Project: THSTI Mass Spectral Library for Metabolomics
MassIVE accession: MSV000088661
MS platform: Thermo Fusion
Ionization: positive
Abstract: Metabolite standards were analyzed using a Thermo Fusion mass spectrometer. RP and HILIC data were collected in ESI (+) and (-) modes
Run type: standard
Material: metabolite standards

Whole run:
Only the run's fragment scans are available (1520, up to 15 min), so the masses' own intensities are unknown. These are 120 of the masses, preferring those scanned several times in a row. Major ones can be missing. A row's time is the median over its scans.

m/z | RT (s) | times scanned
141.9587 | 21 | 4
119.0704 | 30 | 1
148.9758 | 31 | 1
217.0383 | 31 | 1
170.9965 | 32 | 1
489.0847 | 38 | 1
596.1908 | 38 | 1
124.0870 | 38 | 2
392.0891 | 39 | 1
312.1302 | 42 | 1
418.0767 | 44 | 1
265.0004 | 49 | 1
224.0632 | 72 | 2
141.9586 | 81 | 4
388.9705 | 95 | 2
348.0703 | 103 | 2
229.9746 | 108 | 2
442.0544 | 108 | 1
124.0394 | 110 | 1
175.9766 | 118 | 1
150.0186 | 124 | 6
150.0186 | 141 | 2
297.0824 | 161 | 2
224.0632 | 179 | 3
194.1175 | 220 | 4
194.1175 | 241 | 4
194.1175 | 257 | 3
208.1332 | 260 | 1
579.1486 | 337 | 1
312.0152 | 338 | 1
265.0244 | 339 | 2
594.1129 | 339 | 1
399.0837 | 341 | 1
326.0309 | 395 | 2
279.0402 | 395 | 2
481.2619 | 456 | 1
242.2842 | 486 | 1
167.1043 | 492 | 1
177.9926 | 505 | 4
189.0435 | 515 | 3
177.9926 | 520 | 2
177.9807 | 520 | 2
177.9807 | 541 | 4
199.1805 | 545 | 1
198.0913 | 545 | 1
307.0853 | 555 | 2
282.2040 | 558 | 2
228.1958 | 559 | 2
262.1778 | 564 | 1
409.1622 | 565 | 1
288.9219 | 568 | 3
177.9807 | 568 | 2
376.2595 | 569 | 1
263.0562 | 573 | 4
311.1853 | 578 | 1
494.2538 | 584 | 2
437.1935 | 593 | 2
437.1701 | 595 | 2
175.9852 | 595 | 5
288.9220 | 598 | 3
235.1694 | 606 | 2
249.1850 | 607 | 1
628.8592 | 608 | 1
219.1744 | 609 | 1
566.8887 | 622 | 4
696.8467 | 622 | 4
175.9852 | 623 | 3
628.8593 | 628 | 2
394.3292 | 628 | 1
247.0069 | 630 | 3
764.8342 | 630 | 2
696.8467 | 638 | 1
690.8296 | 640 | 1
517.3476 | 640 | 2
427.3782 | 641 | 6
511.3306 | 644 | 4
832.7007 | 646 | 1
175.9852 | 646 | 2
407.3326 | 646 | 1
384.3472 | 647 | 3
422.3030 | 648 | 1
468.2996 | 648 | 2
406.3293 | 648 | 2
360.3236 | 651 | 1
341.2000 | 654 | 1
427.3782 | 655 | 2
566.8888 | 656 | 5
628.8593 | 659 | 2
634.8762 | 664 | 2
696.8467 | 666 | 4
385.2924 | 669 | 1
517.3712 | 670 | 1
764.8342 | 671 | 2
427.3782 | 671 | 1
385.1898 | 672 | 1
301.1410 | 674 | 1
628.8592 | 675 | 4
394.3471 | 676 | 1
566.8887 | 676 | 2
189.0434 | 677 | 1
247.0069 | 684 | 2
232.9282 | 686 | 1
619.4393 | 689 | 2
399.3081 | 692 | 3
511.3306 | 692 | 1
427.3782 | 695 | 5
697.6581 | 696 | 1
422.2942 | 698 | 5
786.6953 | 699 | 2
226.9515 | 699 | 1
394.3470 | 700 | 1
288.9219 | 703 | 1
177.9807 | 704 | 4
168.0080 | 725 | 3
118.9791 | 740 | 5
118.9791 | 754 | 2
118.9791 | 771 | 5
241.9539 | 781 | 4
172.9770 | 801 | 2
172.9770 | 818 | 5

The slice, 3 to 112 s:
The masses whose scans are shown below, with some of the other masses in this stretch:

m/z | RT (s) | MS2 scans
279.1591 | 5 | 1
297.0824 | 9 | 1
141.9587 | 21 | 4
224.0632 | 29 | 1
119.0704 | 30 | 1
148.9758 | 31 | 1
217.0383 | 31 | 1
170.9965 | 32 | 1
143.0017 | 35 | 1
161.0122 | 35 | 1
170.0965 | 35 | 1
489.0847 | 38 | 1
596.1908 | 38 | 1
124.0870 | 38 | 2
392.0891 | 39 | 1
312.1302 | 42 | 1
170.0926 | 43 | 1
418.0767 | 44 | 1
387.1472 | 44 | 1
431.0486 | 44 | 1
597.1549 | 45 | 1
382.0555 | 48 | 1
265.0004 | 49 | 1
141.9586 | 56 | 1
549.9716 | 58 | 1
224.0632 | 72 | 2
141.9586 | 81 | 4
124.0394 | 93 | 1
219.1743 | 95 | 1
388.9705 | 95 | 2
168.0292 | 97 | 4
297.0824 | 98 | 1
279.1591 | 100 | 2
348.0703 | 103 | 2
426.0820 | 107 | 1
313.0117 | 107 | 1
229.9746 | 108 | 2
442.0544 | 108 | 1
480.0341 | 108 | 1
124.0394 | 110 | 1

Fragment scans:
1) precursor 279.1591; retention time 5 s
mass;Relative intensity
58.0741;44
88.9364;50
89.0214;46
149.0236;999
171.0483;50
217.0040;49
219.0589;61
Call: Ion C16H23O4+, likely [M+H]+ of C16H22O4; structure open. Estimated probability 0.96.
Ranked candidates for C16H22O4 [M+H]+:
- Dibutyl phthalate, CCCCOC(=O)c1ccccc1C(=O)OCCCC: 0.35
- Diisobutyl phthalate, CC(C)COC(=O)c1ccccc1C(=O)OCC(C)C: 0.07
- Octyl hydrogen phthalate, CCCCCCCCOC(=O)c1ccccc1C(=O)O: 0.06
- something else: 0.52
Peak assignments:
- 149.0236 = C8H5O3+

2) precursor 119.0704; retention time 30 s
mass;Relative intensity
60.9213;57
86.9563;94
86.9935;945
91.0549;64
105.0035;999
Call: Ion C5H11O3+, likely [M+H]+ of C5H10O3; structure open. Much of the strong signal is not assigned to this ion.

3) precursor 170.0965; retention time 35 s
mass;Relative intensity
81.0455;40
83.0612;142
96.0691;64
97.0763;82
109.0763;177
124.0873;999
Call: Composition C12H12N+; not identified further. This scan alone may not settle the call.

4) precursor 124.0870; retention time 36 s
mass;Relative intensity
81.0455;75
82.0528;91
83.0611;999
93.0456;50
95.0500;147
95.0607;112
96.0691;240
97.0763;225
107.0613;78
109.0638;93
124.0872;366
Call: Composition C6H10N3+; not identified further. Estimated probability 1.00.
Peak assignments:
- 81.0455 = C4H5N2+ (loss of C2H5N)
- 83.0611 = C4H7N2+ (loss of C2H3N)
- 93.0456 = C5H5N2+ (loss of CH5N)
- 95.0607 = C5H7N2+ (loss of CH3N)
- 97.0763 = C5H9N2+ (loss of HCN)
- 107.0613 = C6H7N2+ (loss of NH3)
- 124.0872 = C6H10N3+ precursor

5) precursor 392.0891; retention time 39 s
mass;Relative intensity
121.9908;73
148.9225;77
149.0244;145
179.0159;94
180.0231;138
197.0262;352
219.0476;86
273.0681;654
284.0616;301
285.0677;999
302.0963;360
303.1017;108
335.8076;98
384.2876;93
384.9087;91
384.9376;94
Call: Tentative formulas, best first: C15H17F3N3O4S+, score 0.78; C15H19N3NaO6S+, score 0.11. If right, neutral C15H16F3N3O4S, [M+H]+. If C15H17F3N3O4S+: assigned product ions: 285.0677 C13H12F3N2S+, 121.9908 C2H4NO3S+. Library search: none.

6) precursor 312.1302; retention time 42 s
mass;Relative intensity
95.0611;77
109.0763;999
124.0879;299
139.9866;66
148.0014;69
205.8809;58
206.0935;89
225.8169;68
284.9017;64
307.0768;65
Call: Formula: undetermined. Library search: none.

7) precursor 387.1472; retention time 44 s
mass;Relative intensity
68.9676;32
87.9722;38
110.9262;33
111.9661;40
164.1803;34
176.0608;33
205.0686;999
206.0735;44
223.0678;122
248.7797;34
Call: Ion formula probably C12H28NaO12+. This ion alone may not settle the call. Estimated probability 0.58.
Peak assignments:
- 205.0686 = C6H14NaO6+

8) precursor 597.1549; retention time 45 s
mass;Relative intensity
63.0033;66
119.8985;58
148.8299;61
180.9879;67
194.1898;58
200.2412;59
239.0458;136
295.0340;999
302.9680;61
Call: Tentative formulas, best first: C21H35NaO16P+, score 0.12. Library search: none.

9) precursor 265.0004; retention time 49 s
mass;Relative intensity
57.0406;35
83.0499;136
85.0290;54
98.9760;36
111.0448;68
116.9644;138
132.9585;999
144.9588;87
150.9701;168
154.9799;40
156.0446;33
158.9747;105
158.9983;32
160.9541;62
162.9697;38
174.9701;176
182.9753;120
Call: Mass differences fit C5H8O4 to 132.9585. Formula: undetermined. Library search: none.

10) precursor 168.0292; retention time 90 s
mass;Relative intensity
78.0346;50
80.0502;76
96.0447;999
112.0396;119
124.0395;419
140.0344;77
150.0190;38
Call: [M+H]+, C7H5NO4, O=C(O)c1cccnc1C(=O)O, quinolinic acid [level 2].
Peak assignments:
- 78.0346 = C5H4N+ (loss of C2H2O4)
- 80.0502 = C5H6N+ (loss of C2O4)
- 96.0447 = C5H6NO+ (loss of C2O3)
- 112.0396 = C5H6NO2+ (loss of C2O2)
- 124.0395 = C6H6NO2+ (loss of CO2)
- 140.0344 = C6H6NO3+ (loss of CO)
- 150.0190 = C7H4NO3+ (loss of H2O)

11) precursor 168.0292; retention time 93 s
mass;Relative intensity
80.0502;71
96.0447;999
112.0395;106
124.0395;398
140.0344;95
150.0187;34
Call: [M+H]+, C7H5NO4, O=C(O)c1cccnc1C(=O)O, quinolinic acid [level 2].
Peak assignments:
- 80.0502 = C5H6N+ (loss of C2O4)
- 96.0447 = C5H6NO+ (loss of C2O3)
- 112.0395 = C5H6NO2+ (loss of C2O2)
- 124.0395 = C6H6NO2+ (loss of CO2)
- 140.0344 = C6H6NO3+ (loss of CO)
- 150.0187 = C7H4NO3+ (loss of H2O)

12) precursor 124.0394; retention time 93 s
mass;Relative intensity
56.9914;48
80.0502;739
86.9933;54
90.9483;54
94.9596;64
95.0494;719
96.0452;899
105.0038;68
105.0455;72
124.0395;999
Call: Composition C6H6NO2+; not identified further. May be an in-source fragment. Estimated probability 1.00.
Peak assignments:
- 80.0502 = C5H6N+ (loss of CO2)
- 96.0452 = C5H6NO+ (loss of CO)
- 124.0395 = C6H6NO2+ precursor

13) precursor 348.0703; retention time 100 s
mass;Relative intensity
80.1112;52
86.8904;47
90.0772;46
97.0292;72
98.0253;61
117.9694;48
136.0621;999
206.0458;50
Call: adenosine 5'-monophosphate, Nc1ncnc2c1ncn2C1OC(COP(=O)(O)O)C(O)C1O; C10H14N5O7P, [M+H]+. No standard was run. Estimated probability 0.97. Class: Purine nucleotides.
Ranked candidates for C10H14N5O7P [M+H]+:
- adenosine 5'-monophosphate, Nc1ncnc2c1ncn2C1OC(COP(=O)(O)O)C(O)C1O: 0.97
- something else: 0.03
Peak assignments:
- 97.0292 = C5H5O2+
- 117.9694 = C2HNO3P+
- 136.0621 = C5H6N5+ protonated adenine

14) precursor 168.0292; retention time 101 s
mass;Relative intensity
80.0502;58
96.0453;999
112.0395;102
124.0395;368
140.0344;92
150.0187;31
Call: Neutral formula C7H5NO4 ([M+H]+); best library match quinolinic acid, SMILES O=C(O)c1cccnc1C(=O)O.
Peak assignments:
- 80.0502 = C5H6N+ (loss of C2O4)
- 96.0453 = C5H6NO+ (loss of C2O3)
- 112.0395 = C5H6NO2+ (loss of C2O2)
- 124.0395 = C6H6NO2+ (loss of CO2)
- 140.0344 = C6H6NO3+ (loss of CO)
- 150.0187 = C7H4NO3+ (loss of H2O)

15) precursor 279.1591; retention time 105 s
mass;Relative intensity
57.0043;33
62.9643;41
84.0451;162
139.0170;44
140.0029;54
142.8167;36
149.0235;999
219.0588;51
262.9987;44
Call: Ion C16H23O4+, likely [M+H]+ of C16H22O4; structure open. Estimated probability 0.94. Class: Benzene and substituted derivatives.
Peak assignments:
- 149.0235 = C8H5O3+

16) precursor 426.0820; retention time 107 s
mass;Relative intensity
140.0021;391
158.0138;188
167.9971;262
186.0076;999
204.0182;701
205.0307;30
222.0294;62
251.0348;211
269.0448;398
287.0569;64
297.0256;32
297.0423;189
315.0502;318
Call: Likely metal adduct ion. Estimated probability 0.50.

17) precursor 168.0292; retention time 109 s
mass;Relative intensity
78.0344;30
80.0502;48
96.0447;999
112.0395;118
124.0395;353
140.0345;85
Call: Level 2: quinolinic acid | C7H5NO4 | [M+H]+ | O=C(O)c1cccnc1C(=O)O.
Peak assignments:
- 78.0344 = C5H4N+ (loss of C2H2O4)
- 80.0502 = C5H6N+ (loss of C2O4)
- 96.0447 = C5H6NO+ (loss of C2O3)
- 112.0395 = C5H6NO2+ (loss of C2O2)
- 124.0395 = C6H6NO2+ (loss of CO2)
- 140.0345 = C6H6NO3+ (loss of CO)

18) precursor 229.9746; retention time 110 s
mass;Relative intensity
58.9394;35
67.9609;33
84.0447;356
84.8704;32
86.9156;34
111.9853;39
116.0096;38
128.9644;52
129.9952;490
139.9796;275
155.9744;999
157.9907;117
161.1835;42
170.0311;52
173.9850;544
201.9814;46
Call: Likely inorganic or metal-containing ion. Estimated probability 0.80.

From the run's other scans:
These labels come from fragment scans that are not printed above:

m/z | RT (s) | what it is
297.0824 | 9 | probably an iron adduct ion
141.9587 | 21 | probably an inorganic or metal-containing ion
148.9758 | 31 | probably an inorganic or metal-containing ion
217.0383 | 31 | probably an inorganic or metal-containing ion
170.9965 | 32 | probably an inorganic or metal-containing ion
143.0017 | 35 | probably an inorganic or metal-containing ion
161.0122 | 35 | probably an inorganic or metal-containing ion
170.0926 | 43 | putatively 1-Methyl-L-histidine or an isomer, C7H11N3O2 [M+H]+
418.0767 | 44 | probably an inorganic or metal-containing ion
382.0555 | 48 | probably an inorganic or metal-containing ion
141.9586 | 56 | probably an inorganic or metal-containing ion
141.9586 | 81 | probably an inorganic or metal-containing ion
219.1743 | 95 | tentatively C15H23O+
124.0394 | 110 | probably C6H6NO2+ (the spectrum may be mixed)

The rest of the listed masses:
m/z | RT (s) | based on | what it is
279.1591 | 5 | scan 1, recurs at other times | probably C16H22O4 [M+H]+ (perhaps background, or a peak's tail)
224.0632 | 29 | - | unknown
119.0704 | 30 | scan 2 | probably C5H10O3 [M+H]+ (the spectrum may be mixed)
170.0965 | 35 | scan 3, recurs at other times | probably C12H12N+ (perhaps background, or a peak's tail)
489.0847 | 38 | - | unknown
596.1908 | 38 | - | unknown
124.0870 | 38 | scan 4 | C6H10N3+
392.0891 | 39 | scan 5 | unknown
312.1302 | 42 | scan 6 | unknown
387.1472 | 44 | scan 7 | tentatively C12H28NaO12+
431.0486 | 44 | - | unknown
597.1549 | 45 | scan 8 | unknown
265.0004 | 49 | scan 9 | unknown
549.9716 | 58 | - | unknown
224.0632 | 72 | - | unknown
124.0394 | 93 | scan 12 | C6H6NO2+
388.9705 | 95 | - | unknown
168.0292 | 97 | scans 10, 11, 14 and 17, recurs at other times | putatively quinolinic acid, C7H5NO4 [M+H]+ (perhaps background, or a peak's tail)
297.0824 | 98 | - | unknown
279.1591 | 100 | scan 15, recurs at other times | probably C16H22O4 [M+H]+ (perhaps background, or a peak's tail)
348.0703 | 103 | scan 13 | adenosine 5'-monophosphate, C10H14N5O7P [M+H]+
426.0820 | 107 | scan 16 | probably a metal adduct ion
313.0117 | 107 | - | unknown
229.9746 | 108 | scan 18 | probably an inorganic or metal-containing ion
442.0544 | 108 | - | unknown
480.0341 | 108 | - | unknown